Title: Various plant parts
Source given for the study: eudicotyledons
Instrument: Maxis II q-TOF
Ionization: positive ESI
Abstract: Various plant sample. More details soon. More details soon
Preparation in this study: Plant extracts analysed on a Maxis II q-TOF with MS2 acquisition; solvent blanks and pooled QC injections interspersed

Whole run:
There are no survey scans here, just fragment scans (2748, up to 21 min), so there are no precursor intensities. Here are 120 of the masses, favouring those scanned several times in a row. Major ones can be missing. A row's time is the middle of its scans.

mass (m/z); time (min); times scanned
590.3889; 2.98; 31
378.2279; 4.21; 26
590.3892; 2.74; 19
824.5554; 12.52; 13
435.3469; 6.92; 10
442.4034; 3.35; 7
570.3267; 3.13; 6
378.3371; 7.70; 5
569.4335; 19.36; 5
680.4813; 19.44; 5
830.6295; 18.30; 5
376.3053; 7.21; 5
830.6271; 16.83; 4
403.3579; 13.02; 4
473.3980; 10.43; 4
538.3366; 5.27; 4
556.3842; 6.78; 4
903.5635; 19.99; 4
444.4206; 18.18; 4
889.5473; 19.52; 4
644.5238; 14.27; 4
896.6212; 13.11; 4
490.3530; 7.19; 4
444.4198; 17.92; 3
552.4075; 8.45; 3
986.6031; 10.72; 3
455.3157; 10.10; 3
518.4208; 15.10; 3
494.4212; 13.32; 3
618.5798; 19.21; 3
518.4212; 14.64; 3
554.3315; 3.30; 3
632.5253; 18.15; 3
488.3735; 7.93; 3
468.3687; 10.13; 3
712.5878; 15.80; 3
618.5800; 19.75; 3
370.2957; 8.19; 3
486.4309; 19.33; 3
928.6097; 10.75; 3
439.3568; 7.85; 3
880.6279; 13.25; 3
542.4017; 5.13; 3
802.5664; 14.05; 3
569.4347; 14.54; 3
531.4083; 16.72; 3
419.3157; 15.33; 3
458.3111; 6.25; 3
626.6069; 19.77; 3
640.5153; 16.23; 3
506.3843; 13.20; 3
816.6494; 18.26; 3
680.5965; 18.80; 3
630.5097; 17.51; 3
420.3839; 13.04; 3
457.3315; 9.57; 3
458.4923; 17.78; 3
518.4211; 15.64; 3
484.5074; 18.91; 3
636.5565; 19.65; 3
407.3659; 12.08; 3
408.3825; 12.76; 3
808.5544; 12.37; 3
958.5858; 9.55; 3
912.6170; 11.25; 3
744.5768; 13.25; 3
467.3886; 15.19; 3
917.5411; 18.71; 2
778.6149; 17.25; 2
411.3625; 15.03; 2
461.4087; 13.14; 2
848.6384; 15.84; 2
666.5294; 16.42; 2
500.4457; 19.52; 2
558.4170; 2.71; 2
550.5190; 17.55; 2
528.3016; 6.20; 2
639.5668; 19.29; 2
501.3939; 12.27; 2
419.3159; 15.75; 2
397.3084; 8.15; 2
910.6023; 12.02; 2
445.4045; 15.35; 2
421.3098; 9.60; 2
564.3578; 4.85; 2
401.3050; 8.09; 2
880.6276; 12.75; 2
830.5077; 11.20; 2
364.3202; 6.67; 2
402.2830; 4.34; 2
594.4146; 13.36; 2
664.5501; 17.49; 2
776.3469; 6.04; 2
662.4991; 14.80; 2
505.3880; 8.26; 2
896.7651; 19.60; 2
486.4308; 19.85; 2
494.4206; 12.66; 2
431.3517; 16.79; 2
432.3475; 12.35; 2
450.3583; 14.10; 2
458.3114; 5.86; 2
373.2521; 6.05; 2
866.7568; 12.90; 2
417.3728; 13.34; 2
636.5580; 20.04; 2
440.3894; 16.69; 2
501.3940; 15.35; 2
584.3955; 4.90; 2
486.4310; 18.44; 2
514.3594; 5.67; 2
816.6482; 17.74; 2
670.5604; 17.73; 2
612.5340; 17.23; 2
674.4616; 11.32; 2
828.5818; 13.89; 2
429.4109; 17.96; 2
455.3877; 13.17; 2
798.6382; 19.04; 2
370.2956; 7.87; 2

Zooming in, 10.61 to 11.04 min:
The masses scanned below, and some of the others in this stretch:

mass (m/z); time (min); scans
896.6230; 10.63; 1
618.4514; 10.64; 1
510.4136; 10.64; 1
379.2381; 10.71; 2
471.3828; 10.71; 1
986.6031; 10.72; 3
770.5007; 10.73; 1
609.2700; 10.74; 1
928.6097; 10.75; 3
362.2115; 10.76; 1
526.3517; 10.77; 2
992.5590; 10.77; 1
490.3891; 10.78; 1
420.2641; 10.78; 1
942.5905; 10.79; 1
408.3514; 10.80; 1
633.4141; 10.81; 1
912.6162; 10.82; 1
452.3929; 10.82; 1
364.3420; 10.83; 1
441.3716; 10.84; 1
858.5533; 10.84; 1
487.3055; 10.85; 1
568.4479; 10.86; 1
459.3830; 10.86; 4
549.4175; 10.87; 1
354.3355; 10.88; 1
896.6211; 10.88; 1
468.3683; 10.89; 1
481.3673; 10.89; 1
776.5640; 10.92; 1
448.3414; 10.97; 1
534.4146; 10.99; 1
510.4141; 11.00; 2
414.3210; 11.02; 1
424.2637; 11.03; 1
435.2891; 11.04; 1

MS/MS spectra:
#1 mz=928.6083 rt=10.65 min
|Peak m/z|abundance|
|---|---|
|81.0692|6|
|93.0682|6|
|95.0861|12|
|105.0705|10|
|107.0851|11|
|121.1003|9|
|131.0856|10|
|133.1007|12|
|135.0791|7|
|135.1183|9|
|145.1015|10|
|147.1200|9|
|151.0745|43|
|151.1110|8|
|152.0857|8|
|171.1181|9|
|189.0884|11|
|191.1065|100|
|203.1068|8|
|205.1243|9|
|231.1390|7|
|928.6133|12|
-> Low-mass fragments fit 145.1015 C11H13+, 131.0856 C10H11+, 107.0851 C8H11+, 105.0705 C8H9+, 95.0861 C7H11+, 81.0692 C6H9+. Formula: undetermined. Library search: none.

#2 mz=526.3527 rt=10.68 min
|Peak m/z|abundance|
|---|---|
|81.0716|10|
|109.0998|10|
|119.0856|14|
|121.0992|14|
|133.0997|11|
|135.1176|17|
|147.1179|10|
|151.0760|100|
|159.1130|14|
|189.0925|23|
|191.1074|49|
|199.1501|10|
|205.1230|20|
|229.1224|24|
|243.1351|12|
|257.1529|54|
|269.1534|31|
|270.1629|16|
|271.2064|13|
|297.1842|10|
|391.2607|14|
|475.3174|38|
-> Ion formula probably C32H48NO5+. Estimated probability 0.80.
Peak formulas, by exact mass:
- m/z 119.0856 C9H11+
- m/z 151.0760 C9H11O2+
- m/z 191.1074 C12H15O2+
- m/z 205.1230 C13H17O2+
- m/z 229.1224 C15H17O2+
- m/z 257.1529 C17H21O2+
- m/z 269.1534 C18H21O2+
- m/z 271.2064 C19H27O+
- m/z 297.1842 C20H25O2+

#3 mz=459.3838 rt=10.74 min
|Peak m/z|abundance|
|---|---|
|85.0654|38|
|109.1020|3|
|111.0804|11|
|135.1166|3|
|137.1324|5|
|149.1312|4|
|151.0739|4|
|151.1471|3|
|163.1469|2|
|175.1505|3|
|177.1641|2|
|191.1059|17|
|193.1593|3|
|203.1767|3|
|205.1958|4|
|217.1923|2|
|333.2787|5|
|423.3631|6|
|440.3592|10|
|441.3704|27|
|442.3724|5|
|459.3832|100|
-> Ion C30H51O3+, likely [M+H]+ of C30H50O3; structure open. Estimated probability 0.82.
Peak formulas, by exact mass:
- m/z 85.0654 C5H9O+
- m/z 109.1020 C8H13+
- m/z 111.0804 C7H11O+
- m/z 137.1324 C10H17+
- m/z 177.1641 C13H21+
- m/z 191.1059 C12H15O2+
- m/z 193.1593 C13H21O+
- m/z 205.1958 C15H25+
- m/z 333.2787 C22H37O2+ (C8H14O lost)
- m/z 423.3631 C30H47O+ (2 H2O lost)
- m/z 459.3832 C30H51O3+ precursor

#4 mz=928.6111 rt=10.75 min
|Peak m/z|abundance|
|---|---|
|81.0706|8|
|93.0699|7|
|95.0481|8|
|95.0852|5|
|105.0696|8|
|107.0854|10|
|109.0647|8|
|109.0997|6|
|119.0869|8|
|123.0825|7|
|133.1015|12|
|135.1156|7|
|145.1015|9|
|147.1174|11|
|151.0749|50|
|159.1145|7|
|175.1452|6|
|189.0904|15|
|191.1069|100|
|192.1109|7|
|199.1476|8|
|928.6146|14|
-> Low-mass fragments fit 145.1015 C11H13+, 109.0647 C7H9O+, 107.0854 C8H11+, 105.0696 C8H9+, 95.0852 C7H11+, 93.0699 C7H9+. Formula: undetermined. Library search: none.

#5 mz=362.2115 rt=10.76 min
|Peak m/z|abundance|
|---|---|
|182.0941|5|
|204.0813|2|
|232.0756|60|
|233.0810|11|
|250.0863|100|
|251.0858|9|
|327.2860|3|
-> [M+H]+ of Octocrylene (C24H27NO2); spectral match. CCC(CCCC)COC(=O)C(C#N)=C(c1ccccc1)c1ccccc1.
Peak formulas, by exact mass:
- m/z 204.0813 C15H10N+ from *C(C#N)=C(c1ccccc1)c1ccccc1
- m/z 232.0756 C16H10NO+ from *C(=O)C(C#N)=C(c1ccccc1)c1ccccc1
- m/z 250.0863 C16H12NO2+ from *OC(=O)C(C#N)=C(c1ccccc1)c1ccccc1

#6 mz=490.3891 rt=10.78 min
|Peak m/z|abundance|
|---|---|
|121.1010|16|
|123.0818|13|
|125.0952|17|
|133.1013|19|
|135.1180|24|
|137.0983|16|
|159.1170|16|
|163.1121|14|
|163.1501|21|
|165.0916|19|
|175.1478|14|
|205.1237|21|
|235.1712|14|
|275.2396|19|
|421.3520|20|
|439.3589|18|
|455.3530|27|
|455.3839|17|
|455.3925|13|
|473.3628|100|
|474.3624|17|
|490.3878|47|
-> Ion formula C30H52NO4+; adduct and structure open. Estimated probability 0.97.
Peak formulas, by exact mass:
- m/z 125.0952 C8H13O+
- m/z 163.1121 C11H15O+
- m/z 165.0916 C10H13O2+
- m/z 455.3530 C30H47O3+ (H2O + NH3 lost)
- m/z 473.3628 C30H49O4+ (NH3 lost)
- m/z 490.3878 C30H52NO4+ precursor

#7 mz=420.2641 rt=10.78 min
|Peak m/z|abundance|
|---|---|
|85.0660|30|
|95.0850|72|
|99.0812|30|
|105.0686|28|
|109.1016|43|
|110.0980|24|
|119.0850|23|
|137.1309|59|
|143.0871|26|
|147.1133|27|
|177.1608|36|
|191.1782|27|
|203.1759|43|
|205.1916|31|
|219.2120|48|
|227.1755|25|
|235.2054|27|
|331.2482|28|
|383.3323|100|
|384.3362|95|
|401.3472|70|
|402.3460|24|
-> Ion formula C26H34N3O2+; adduct and structure open. This ion alone may not settle the call.

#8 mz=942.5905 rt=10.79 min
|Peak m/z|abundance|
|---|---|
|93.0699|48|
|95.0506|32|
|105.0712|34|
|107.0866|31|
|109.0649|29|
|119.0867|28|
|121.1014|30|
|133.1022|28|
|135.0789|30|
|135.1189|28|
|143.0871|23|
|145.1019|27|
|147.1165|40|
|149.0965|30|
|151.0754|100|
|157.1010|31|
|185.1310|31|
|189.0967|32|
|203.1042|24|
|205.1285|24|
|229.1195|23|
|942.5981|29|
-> Low-mass fragments fit 157.1010 C12H13+, 149.0965 C10H13O+, 109.0649 C7H9O+, 93.0699 C7H9+. Formula: undetermined. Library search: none.

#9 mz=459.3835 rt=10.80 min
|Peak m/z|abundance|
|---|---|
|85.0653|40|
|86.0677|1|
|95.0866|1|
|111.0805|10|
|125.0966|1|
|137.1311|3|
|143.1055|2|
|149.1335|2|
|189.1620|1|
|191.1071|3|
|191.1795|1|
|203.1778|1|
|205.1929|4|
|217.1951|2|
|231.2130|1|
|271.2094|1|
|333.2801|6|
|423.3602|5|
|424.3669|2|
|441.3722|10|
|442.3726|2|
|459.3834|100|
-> Ion C30H51O3+, likely [M+H]+ of C30H50O3; structure open. Estimated probability 0.82.
Peak formulas, by exact mass:
- m/z 85.0653 C5H9O+
- m/z 111.0805 C7H11O+
- m/z 191.1071 C12H15O2+
- m/z 333.2801 C22H37O2+ (C8H14O lost)
- m/z 423.3602 C30H47O+ (2 H2O lost)
- m/z 441.3722 C30H49O2+ (H2O lost)
- m/z 459.3834 C30H51O3+ precursor

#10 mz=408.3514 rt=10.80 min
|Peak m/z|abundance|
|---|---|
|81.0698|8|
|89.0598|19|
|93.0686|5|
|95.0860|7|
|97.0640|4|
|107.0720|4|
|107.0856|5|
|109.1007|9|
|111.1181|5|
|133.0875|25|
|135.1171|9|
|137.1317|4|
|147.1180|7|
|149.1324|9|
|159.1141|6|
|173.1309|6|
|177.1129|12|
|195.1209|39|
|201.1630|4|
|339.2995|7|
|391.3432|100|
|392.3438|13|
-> Low-mass fragments fit 109.1007 C8H13+, 107.0856 C8H11+, 95.0860 C7H11+, 89.0598 C4H9O2+, 81.0698 C6H9+. Formula: undetermined. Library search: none.

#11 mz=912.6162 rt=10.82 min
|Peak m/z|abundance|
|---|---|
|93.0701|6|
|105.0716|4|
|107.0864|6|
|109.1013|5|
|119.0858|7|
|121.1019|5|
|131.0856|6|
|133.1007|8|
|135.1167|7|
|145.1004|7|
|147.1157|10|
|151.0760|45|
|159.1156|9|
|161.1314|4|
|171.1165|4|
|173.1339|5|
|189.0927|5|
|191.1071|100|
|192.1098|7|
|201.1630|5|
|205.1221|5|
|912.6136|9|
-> Low-mass fragments fit 151.0760 C9H11O2+, 145.1004 C11H13+, 131.0856 C10H11+, 119.0858 C9H11+, 93.0701 C7H9+. Formula: undetermined. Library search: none.

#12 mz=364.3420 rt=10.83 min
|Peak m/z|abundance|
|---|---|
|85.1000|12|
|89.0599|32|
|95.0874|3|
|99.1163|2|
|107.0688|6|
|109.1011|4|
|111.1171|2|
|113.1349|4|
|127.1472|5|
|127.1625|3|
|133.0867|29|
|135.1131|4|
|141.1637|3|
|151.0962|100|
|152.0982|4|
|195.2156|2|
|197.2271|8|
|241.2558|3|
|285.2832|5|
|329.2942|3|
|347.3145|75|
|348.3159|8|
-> Ion C20H46NO4+, likely [M+NH4]+ of C20H42O4; structure open. Estimated probability 0.93. Likely class: Organooxygen compounds.
Peak formulas, by exact mass:
- m/z 109.1011 C8H13+
- m/z 127.1472 C9H19+
- m/z 151.0962 C6H15O4+
- m/z 197.2271 C14H29+
- m/z 347.3145 C20H43O4+ (NH3 lost)
Ranked candidates for C20H42O4 [M+NH4]+:
- 52% 2-[2-(2-tetradecoxyethoxy)ethoxy]ethanol, CCCCCCCCCCCCCCOCCOCCOCCO
- 48% other

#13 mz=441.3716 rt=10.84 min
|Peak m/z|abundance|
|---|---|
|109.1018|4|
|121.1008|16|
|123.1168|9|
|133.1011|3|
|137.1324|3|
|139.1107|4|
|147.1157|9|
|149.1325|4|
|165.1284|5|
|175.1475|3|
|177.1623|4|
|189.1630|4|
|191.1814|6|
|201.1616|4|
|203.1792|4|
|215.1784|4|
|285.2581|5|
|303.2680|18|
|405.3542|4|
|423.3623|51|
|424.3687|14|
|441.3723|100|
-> Ion formula C30H49O2+; adduct and structure open. Estimated probability 0.99.
Peak formulas, by exact mass:
- m/z 109.1018 C8H13+
- m/z 137.1324 C10H17+
- m/z 139.1107 C9H15O+
- m/z 189.1630 C14H21+
- m/z 215.1784 C16H23+
- m/z 285.2581 C21H33+ (C9H16O2 lost)
- m/z 303.2680 C21H35O+ (C9H14O lost)
- m/z 423.3623 C30H47O+ (H2O lost)
- m/z 424.3687 C30H48O+•
- m/z 441.3723 C30H49O2+ precursor

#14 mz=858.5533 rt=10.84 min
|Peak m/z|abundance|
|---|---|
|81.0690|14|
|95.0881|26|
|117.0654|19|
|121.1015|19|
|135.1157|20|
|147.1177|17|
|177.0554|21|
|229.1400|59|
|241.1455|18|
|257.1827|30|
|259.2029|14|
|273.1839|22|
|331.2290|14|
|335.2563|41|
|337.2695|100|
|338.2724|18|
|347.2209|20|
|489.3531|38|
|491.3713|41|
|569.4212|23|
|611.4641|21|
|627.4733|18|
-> Low-mass fragments fit 117.0654 C4H9N2O2+. Formula: undetermined. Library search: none.

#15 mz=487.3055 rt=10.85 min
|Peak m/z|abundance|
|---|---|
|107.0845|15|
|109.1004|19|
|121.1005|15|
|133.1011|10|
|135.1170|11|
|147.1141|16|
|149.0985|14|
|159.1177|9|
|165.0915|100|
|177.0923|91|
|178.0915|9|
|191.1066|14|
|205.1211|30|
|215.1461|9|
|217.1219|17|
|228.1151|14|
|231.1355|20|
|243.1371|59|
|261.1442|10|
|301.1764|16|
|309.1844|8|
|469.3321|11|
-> Ion formula probably C29H43O6+. Estimated probability 0.85.
Peak formulas, by exact mass:
- m/z 107.0845 C8H11+
- m/z 109.1004 C8H13+
- m/z 165.0915 C10H13O2+
- m/z 191.1066 C12H15O2+
- m/z 217.1219 C14H17O2+
- m/z 228.1151 C15H16O2+•
- m/z 243.1371 C16H19O2+
- m/z 309.1844 C21H25O2+ (C8H18O4 lost)

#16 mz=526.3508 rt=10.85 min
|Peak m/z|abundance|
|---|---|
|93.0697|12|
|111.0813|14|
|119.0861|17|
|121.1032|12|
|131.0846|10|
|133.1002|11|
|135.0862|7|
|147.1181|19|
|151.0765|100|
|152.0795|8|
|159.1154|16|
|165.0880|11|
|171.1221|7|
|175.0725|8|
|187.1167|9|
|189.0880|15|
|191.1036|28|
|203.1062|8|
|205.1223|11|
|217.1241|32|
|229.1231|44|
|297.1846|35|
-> Ion formula probably C32H48NO5+. This scan alone may not settle the call.

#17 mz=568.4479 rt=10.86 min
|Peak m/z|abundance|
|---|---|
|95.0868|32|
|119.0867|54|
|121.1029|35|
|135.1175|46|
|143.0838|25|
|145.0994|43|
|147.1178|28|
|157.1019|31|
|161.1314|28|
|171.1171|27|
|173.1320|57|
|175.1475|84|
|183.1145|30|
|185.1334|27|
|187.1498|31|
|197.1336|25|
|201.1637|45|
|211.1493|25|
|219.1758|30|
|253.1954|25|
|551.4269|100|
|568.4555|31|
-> Low-mass fragments fit 173.1320 C13H17+, 171.1171 C13H15+, 157.1019 C12H13+. Formula: undetermined. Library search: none.

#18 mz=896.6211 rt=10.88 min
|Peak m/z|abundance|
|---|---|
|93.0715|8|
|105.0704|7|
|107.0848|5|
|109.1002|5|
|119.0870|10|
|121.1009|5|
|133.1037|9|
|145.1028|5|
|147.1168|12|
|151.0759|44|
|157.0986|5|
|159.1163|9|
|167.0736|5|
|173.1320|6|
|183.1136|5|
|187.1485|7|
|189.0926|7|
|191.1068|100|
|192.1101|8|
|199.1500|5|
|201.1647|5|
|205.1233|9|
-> Low-mass fragments fit 173.1320 C13H17+, 151.0759 C9H11O2+, 105.0704 C8H9+. Formula: undetermined. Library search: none.

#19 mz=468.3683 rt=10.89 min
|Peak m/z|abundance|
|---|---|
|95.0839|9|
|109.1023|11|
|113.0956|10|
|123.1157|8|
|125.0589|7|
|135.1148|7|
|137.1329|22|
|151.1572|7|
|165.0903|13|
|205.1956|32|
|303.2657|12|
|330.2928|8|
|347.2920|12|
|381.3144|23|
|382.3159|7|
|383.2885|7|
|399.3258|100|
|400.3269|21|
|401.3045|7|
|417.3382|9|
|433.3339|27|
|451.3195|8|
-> Ion C27H50NO5+, likely [M+NH4]+ of C27H46O5; structure open.

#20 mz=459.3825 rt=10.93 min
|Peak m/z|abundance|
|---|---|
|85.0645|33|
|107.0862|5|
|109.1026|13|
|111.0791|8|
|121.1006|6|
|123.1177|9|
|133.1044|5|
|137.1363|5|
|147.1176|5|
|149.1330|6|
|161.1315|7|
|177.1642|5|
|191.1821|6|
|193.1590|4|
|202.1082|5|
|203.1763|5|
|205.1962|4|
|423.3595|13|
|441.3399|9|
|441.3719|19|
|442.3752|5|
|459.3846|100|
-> Ion formula C30H51O3+; adduct and structure open. Estimated probability 1.00. Likely class: Prenol lipids.
Peak formulas, by exact mass:
- m/z 85.0645 C5H9O+
- m/z 107.0862 C8H11+
- m/z 177.1642 C13H21+
- m/z 193.1590 C13H21O+
- m/z 441.3719 C30H49O2+ (H2O lost)
- m/z 459.3846 C30H51O3+ precursor
Ranked candidates:
- 25% Protopanaxatriol, CC(C)=CCCC(C)(O)C1CCC2(C)C1C(O)CC1C3(C)CCC(O)C(C)(C)C3C(O)CC12C as [M+H-H2O]+
- 6% CC12CCCC(C)(C1)C1CCC3(C)C1C(CC1C4(C)CCC(O)C(C)(C)C4C(O)CC13C)O2 as [M+H]+
- 69% other

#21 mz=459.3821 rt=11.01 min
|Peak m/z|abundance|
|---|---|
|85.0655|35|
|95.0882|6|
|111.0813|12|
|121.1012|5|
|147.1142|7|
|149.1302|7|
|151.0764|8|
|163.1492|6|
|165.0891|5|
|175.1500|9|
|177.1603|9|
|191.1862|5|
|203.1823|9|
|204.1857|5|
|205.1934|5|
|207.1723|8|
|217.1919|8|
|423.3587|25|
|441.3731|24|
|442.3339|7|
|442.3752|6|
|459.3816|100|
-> Ion formula C30H51O3+; adduct and structure open.

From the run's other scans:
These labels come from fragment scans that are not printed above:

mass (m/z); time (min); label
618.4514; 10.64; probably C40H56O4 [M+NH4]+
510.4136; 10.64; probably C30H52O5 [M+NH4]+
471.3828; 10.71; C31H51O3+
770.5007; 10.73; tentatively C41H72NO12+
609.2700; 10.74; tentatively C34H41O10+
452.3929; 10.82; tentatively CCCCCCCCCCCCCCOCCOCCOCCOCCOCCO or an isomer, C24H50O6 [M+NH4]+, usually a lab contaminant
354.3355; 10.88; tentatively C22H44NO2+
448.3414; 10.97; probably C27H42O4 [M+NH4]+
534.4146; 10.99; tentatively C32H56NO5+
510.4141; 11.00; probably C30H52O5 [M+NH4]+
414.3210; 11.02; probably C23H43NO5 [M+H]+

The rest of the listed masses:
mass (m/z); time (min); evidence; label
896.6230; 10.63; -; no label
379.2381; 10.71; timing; probably [M+NH4]+ of the molecule that gives 362.2115 (putatively Octocrylene), usually a lab contaminant
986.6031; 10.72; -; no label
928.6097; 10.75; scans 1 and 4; no label
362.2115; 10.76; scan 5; putatively Octocrylene, C24H27NO2 [M+H]+, usually a lab contaminant
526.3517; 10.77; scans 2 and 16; tentatively C32H48NO5+
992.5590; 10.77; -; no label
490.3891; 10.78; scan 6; C30H52NO4+
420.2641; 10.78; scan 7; probably C26H34N3O2+
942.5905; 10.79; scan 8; no label
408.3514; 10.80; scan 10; no label
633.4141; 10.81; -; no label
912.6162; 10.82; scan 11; no label
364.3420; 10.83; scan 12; probably C20H42O4 [M+NH4]+
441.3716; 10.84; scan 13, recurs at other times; C30H49O2+ (perhaps background, or a peak's tail)
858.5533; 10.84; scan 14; no label
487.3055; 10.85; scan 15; tentatively C29H43O6+
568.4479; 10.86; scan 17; no label
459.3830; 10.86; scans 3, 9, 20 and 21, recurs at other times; probably C30H50O3 [M+H]+ (perhaps background, or a peak's tail)
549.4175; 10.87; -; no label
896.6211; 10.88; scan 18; no label
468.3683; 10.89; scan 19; probably C27H46O5 [M+NH4]+
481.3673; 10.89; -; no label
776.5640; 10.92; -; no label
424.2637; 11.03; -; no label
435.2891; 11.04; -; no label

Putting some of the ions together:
- At 10.76 min, 2 masses probably come from one molecule, putatively Octocrylene (C24H27NO2), usually a lab contaminant: 362.2115 [M+H]+ and 379.2381 [M+NH4]+.